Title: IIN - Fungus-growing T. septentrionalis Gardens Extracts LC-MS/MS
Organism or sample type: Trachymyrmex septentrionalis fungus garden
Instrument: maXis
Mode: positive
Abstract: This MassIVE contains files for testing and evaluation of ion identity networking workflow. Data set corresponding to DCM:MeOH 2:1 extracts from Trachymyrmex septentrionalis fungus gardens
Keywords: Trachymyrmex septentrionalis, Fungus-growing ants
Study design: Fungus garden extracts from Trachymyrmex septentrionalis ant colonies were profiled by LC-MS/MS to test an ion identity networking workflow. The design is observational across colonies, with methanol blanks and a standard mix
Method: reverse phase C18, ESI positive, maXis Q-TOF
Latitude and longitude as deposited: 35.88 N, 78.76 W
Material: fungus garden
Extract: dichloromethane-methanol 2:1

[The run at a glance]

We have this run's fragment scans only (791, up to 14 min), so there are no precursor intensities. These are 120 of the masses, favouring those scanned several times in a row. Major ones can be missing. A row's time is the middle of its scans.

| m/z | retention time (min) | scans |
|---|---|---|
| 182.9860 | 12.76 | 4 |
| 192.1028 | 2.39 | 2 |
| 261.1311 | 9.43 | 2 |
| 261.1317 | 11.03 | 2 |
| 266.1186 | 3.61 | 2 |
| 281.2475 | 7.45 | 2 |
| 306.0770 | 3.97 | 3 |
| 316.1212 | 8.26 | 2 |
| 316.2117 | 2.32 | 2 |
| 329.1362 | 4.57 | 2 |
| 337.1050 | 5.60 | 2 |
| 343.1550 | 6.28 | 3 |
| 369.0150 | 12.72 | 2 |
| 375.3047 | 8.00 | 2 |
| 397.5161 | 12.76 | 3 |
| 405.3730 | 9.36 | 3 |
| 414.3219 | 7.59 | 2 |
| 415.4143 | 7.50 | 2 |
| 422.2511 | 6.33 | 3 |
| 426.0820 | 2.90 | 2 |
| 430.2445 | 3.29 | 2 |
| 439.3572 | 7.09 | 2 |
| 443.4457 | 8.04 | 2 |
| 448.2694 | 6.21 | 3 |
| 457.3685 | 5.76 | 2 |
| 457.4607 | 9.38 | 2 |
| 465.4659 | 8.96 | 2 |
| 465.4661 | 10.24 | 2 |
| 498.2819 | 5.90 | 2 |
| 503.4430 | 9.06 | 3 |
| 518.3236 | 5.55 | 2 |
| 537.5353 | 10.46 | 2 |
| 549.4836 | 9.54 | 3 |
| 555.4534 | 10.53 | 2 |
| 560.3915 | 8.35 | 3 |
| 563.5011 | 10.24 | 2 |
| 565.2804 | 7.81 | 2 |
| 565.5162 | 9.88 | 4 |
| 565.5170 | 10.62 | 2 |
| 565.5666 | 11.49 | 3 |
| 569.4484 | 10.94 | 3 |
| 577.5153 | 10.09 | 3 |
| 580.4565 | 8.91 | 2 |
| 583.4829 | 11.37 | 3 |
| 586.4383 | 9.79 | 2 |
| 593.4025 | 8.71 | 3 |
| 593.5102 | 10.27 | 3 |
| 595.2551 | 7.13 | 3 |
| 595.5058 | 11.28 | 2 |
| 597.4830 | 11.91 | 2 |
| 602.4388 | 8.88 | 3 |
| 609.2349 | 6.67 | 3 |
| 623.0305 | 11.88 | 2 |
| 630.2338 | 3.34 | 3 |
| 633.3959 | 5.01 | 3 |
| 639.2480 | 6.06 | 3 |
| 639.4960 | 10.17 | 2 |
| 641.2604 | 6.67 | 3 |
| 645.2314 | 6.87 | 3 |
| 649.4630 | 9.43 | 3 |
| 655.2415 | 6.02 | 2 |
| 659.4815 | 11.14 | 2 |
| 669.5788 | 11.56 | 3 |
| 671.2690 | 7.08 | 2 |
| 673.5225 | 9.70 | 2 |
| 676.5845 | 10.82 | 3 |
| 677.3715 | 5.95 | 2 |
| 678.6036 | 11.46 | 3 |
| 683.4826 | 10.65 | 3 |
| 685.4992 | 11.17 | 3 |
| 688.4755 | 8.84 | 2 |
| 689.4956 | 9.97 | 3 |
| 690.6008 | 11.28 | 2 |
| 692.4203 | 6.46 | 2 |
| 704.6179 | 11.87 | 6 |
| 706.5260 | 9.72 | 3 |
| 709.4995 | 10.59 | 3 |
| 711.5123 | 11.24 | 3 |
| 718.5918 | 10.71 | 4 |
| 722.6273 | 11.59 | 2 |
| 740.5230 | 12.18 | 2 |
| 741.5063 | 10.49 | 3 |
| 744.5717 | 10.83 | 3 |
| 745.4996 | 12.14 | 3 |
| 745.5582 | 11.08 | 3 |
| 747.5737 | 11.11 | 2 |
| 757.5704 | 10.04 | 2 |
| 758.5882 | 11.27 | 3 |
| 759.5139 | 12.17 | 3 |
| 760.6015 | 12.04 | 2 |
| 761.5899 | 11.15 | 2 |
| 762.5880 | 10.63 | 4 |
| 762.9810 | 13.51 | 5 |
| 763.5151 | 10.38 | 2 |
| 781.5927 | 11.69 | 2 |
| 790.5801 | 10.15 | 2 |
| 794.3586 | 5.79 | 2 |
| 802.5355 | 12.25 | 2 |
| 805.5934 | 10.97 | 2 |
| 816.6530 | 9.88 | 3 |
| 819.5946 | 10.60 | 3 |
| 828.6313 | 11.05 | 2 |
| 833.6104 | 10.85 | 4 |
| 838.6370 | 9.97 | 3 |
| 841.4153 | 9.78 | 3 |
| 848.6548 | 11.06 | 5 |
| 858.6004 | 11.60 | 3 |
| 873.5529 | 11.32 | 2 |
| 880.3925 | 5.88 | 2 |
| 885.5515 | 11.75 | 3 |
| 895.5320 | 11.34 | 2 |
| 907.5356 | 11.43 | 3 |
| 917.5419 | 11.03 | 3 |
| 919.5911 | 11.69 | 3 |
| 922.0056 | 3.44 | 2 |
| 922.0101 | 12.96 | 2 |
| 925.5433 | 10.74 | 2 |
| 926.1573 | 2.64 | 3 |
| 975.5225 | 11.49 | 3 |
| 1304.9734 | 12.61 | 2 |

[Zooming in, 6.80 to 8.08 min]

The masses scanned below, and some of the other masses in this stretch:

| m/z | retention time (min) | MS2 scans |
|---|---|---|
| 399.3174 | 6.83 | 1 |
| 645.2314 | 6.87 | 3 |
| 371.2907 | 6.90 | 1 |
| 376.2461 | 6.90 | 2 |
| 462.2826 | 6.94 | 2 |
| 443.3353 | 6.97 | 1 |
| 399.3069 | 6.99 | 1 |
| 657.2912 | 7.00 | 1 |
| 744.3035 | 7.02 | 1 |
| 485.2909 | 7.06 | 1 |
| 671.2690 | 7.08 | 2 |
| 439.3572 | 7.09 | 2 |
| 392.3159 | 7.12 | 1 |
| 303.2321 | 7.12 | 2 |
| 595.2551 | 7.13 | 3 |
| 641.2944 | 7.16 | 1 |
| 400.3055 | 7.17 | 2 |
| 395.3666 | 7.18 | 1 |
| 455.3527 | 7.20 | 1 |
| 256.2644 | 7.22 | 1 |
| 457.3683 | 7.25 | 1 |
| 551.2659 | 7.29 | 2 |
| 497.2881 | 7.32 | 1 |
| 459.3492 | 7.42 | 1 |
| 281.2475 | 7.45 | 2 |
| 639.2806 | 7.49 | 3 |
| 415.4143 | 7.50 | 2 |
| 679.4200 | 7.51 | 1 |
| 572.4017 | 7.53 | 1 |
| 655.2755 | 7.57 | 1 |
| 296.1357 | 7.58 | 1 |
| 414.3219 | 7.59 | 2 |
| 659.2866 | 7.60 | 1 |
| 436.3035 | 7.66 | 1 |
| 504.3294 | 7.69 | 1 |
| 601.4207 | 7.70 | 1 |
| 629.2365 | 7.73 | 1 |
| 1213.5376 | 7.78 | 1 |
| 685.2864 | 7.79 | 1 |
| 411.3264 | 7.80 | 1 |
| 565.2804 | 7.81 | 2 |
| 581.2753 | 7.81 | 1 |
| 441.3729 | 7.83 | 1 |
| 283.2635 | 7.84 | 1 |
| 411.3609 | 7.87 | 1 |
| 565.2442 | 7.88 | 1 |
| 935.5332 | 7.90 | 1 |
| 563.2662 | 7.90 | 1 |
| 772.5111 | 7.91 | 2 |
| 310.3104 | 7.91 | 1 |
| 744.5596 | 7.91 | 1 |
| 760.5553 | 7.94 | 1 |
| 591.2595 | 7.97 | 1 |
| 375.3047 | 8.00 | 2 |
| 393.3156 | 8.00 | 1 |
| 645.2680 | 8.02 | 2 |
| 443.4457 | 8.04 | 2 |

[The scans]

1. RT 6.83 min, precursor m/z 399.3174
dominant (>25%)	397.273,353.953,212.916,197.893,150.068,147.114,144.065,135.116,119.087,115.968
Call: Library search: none. Formula: undetermined. Fragments with one fitting formula: 144.065 C6H10NO3+, 119.087 C9H11+.

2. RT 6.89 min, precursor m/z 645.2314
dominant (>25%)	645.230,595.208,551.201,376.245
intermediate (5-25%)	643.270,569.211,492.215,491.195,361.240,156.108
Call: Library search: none. Formula: undetermined.

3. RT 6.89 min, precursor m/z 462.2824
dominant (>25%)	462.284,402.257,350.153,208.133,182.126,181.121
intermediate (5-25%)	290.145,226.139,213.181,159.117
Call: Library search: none. Formula: undetermined. Fragments with one fitting formula: 159.117 C12H15+.

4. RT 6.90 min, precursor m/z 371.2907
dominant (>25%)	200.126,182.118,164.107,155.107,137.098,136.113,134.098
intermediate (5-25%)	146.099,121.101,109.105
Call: Ion formula C20H39N2O4+; adduct and structure open.
Fragment ions: 200.126 C10H18NO3+; 182.118 C10H16NO2+; 164.107 C10H14NO+; 155.107 C9H15O2+; 136.113 C9H14N+; 134.098 C9H12N+; 121.101 C9H13+

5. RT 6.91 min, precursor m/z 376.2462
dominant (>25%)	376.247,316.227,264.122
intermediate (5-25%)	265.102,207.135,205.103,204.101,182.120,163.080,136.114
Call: Ion formula probably C20H35NNaO4+. A better scan would help confirm this.
Fragment ions: 376.247 precursor; 264.122 C12H19NNaO4+; 207.135 C11H20NaO2+

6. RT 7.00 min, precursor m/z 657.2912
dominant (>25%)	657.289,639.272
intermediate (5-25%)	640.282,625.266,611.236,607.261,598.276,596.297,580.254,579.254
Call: Ion formula probably C36H41N4O8+. A better scan would help confirm this.
Fragment ions: 625.266 C35H37N4O7+ loss of CH4O; 611.236 C35H35N2O8+ loss of CH6N2

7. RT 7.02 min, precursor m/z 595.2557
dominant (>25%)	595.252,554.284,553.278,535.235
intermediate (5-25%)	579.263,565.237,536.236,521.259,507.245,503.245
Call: C34H35N4O6+; most likely C34H34N4O6 as [M+H]+. No structure assigned. Much of the strong signal is not assigned to this ion.

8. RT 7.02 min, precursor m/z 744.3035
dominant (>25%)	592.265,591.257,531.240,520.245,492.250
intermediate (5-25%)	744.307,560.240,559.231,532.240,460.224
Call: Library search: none. Candidate ion formulas, none certain: C38H50NO12S+ 0.10.

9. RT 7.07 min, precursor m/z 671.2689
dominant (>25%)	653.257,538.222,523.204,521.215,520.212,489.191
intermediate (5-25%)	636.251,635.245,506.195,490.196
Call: Ion formula probably C36H39N4O9+.
Fragment ions: 653.257 C36H37N4O8+ loss of H2O; 635.245 C36H35N4O7+ loss of 2 H2O; 520.212 C33H30NO5+; 490.196 C27H28N3O6+

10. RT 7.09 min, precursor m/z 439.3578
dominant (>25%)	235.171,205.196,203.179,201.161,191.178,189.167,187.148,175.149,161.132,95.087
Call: Ion formula C30H47O2+; adduct and structure open.
Fragment ions: 235.171 C15H23O2+; 205.196 C15H25+; 203.179 C15H23+; 191.178 C14H23+; 187.148 C14H19+; 175.149 C13H19+; 161.132 C12H17+; 95.087 C7H11+

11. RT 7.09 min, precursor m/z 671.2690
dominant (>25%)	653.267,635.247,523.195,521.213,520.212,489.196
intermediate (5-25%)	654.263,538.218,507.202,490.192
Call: Ion formula probably C36H39N4O9+.
Fragment ions: 635.247 C36H35N4O7+ loss of 2 H2O; 490.192 C34H24N3O+

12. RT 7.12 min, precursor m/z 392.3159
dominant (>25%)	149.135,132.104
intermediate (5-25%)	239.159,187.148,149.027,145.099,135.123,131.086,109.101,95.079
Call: Ion formula probably C24H42NO3+. Much of the strong signal is not assigned to this ion.

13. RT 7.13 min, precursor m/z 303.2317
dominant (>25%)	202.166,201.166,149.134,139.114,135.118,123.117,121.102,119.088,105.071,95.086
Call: Ion formula C20H31O2+; adduct and structure open. Much of the strong signal is not assigned to this ion.

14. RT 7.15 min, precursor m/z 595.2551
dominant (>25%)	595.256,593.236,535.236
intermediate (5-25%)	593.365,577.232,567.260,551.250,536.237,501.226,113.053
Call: Ion formula probably C34H35N4O6+. A better scan would help confirm this.

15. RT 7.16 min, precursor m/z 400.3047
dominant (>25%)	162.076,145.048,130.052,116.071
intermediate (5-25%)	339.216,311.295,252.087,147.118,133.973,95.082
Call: C22H42NO5+; most likely C22H41NO5 as [M+H]+. No structure assigned. Much of the strong signal is not assigned to this ion.

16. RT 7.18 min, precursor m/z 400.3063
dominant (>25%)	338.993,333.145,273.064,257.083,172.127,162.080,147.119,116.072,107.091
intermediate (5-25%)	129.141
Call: Ion formula probably C22H42NO5+. Much of the strong signal is not assigned to this ion.

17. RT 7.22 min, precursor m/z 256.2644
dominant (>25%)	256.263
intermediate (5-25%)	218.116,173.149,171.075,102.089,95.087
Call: Ion formula probably C16H34NO+.

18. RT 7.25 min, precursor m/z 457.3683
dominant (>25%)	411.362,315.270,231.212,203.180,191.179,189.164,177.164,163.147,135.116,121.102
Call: C30H49O3+; most likely C30H48O3 as [M+H]+. No structure assigned.
Fragment ions: 411.362 C29H47O+ loss of CH2O2; 315.270 C22H35O+; 231.212 C17H27+; 203.180 C15H23+; 191.179 C14H23+; 189.164 C14H21+; 177.164 C13H21+; 163.147 C12H19+; 135.116 C10H15+; 121.102 C9H13+

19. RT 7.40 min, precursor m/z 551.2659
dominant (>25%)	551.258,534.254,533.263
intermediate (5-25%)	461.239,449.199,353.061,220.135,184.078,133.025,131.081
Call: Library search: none. Formula: undetermined. Fragments with one fitting formula: 131.081 C5H11N2O2+.

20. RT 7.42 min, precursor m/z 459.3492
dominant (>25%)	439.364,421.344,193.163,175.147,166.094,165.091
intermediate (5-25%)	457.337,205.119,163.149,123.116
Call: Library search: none. Formula: undetermined. Fragments with one fitting formula: 163.149 C12H19+.

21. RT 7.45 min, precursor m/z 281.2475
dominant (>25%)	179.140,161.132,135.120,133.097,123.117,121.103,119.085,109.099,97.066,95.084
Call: Ion formula C18H33O2+; adduct and structure open. A better scan would help confirm this. Much of the strong signal is not assigned to this ion.

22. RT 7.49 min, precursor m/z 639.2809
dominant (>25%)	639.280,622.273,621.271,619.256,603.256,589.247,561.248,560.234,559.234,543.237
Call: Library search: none. Candidate ion formulas, none certain: C36H39N4O7+ 0.19. Neutral losses: H2O to 621.271, 2 H2O to 603.256.

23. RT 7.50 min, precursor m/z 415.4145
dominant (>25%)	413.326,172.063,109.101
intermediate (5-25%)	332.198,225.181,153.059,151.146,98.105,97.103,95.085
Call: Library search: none. Formula: undetermined. Fragments with one fitting formula: 109.101 C8H13+, 95.085 C7H11+.

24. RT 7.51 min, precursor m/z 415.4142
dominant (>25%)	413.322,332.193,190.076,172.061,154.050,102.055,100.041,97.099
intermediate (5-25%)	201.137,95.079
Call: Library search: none. Formula: undetermined. Fragments with one fitting formula: 102.055 C4H8NO2+.

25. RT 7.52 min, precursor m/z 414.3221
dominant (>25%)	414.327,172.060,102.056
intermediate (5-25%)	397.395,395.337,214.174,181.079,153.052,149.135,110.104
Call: Ion formula probably C23H44NO5+.

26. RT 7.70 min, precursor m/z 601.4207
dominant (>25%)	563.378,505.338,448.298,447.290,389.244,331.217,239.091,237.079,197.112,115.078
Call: Ion formula probably C35H57N2O6+.
Fragment ions: 389.244 C22H33N2O4+; 239.091 C12H15O5+; 197.112 C6H17N2O5+

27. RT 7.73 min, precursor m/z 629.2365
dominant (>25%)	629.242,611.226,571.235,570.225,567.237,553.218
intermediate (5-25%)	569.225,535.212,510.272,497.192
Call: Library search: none. Formula: undetermined. Neutral losses: H2O to 611.226, C5H8O4 to 497.192.

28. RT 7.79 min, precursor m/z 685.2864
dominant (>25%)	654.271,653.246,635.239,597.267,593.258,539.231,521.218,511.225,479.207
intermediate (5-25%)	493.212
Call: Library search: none. Formula: undetermined. Neutral losses: C6H10O4 to 539.231.

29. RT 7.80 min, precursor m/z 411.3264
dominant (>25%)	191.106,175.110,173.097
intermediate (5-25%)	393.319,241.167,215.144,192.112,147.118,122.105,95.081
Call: Ion formula C28H43O2+; adduct and structure open.
Fragment ions: 215.144 C15H19O+; 191.106 C12H15O2+; 173.097 C12H13O+; 147.118 C11H15+

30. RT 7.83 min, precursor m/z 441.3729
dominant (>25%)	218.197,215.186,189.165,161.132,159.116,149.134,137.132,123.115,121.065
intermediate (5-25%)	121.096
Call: Ion formula C30H49O2+; adduct and structure open.
Fragment ions: 189.165 C14H21+; 161.132 C12H17+; 159.116 C12H15+; 149.134 C11H17+; 137.132 C10H17+; 123.115 C9H15+; 121.065 C8H9O+
Chance of each structure: 10% Protopanaxatriol, CC(C)=CCCC(C)(O)C1CCC2(C)C1C(O)CC1C3(C)CCC(O)C(C)(C)C3C(O)CC12C as [M+H-2H2O]+; 7% CC12CCC3(C)CCC4(C)C(CCC5C6(C)CCCC(C)(C)C6CCC54C)C3(C1)OC2=O as [M+H]+; 7% betulone, C=C(C)C1CCC2(CO)CCC3(C)C(CCC4C5(C)CCC(=O)C(C)(C)C5CCC43C)C12 as [M+H]+; 76% something else

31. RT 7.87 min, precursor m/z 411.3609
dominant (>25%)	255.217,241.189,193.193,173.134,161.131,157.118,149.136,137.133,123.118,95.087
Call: Ion formula probably C29H47O+. Much of the strong signal is not assigned to this ion.

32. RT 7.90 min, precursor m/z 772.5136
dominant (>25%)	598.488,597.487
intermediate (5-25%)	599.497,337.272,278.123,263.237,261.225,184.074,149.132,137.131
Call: Tentatively the lipid PS 35:3 (C41H74NO10P, [M+H]+). A better scan would help confirm this.
Fragment ions: 337.272 C21H37O3+; 278.123 C11H20NO7+; 263.237 C18H31O+; 184.074 C5H15NO4P+; 149.132 C11H17+

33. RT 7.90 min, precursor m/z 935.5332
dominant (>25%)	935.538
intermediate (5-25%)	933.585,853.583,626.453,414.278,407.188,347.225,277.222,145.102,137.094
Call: Ion formula probably C48H80NaO16+. Another ion of the same compound would help confirm this.

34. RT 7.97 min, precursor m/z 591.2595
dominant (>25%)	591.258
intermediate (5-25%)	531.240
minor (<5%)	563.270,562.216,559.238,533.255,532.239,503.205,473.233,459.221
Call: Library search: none. Formula: undetermined. Neutral losses: C2H4O2 to 531.240, C5H8O4 to 459.221.

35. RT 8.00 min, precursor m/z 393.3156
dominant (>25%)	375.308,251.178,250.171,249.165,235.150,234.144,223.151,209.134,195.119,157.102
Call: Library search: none. Formula: undetermined.

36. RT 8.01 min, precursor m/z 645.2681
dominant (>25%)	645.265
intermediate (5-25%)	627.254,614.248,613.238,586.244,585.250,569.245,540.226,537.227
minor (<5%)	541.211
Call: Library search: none. Candidate ion formulas, none certain: C34H41F3N2O5P+ 0.87. If right, neutral C34H40F3N2O5P, [M+H]+. If C34H41F3N2O5P+: peaks explained: 627.254 C34H39F3N2O4P+, 613.238 C33H37F3N2O4P+, 585.250 C32H37F3N2O3P+, 569.245 C33H37F3O3P+. Neutral losses: H2O to 627.254, C2H4O2 to 585.250.

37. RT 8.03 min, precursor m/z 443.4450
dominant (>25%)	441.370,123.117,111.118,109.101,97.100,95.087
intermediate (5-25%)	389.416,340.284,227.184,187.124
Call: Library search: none. Formula: undetermined. Neutral losses: 3 H2O to 389.416. Fragments with one fitting formula: 123.117 C9H15+, 109.101 C8H13+, 97.100 C7H13+.

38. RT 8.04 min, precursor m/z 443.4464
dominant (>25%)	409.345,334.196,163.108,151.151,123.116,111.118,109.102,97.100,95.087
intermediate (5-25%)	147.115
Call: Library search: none. Formula: undetermined. Fragments with one fitting formula: 123.116 C9H15+, 111.118 C8H15+, 109.102 C8H13+, 97.100 C7H13+.

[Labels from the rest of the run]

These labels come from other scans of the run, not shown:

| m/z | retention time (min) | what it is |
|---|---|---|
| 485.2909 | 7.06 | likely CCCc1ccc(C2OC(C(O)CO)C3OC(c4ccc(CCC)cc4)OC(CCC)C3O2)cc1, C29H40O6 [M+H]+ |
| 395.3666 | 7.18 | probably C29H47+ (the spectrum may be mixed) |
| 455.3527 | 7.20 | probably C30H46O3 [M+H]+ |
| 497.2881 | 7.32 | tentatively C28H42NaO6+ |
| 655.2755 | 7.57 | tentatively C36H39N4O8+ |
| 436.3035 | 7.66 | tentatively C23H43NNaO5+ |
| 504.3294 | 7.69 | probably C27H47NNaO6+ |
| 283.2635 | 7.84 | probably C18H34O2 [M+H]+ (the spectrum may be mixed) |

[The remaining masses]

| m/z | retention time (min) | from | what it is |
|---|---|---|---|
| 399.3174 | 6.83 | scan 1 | not assigned |
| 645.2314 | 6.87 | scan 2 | not assigned |
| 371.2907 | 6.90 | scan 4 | C20H39N2O4+ |
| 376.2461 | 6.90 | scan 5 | tentatively C20H35NNaO4+ |
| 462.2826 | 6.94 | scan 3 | not assigned |
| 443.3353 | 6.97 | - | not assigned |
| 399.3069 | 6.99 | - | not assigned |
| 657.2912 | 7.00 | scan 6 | tentatively C36H41N4O8+ |
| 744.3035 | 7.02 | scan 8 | not assigned |
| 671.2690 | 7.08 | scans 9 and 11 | tentatively C36H39N4O9+ |
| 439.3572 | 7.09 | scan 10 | C30H47O2+ |
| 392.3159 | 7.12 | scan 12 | tentatively C24H42NO3+ (the spectrum may be mixed) |
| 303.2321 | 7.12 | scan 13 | probably C20H31O2+ (the spectrum may be mixed) |
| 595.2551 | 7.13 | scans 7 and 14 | probably C34H34N4O6 [M+H]+ (the spectrum may be mixed) |
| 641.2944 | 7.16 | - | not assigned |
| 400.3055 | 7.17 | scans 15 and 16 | probably C22H41NO5 [M+H]+ (the spectrum may be mixed) |
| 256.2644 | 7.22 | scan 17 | tentatively C16H34NO+ |
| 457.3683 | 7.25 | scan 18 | probably C30H48O3 [M+H]+ |
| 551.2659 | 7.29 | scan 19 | not assigned |
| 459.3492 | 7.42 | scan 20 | not assigned |
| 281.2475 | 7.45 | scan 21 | probably C18H33O2+ (the spectrum may be mixed) |
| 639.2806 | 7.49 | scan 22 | not assigned |
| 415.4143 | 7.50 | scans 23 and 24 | not assigned |
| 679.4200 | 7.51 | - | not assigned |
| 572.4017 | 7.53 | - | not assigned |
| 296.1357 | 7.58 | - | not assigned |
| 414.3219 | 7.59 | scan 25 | tentatively C23H44NO5+ |
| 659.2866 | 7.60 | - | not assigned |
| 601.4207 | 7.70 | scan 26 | tentatively C35H57N2O6+ |
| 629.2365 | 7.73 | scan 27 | not assigned |
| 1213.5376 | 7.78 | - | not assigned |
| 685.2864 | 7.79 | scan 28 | not assigned |
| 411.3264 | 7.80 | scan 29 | C28H43O2+ |
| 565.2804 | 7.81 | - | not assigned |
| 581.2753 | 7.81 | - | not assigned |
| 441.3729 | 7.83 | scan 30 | C30H49O2+ |
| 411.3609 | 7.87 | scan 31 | tentatively C29H47O+ (the spectrum may be mixed) |
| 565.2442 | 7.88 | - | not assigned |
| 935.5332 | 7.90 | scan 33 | tentatively C48H80NaO16+ |
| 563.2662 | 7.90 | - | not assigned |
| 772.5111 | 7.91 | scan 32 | tentatively PS 35:3, C41H74NO10P [M+H]+ |
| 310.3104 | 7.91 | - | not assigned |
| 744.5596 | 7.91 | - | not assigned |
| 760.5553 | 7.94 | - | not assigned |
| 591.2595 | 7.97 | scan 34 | not assigned |
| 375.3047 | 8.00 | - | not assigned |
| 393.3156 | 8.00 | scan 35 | not assigned |
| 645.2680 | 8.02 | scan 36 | not assigned |
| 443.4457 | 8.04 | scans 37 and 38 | not assigned |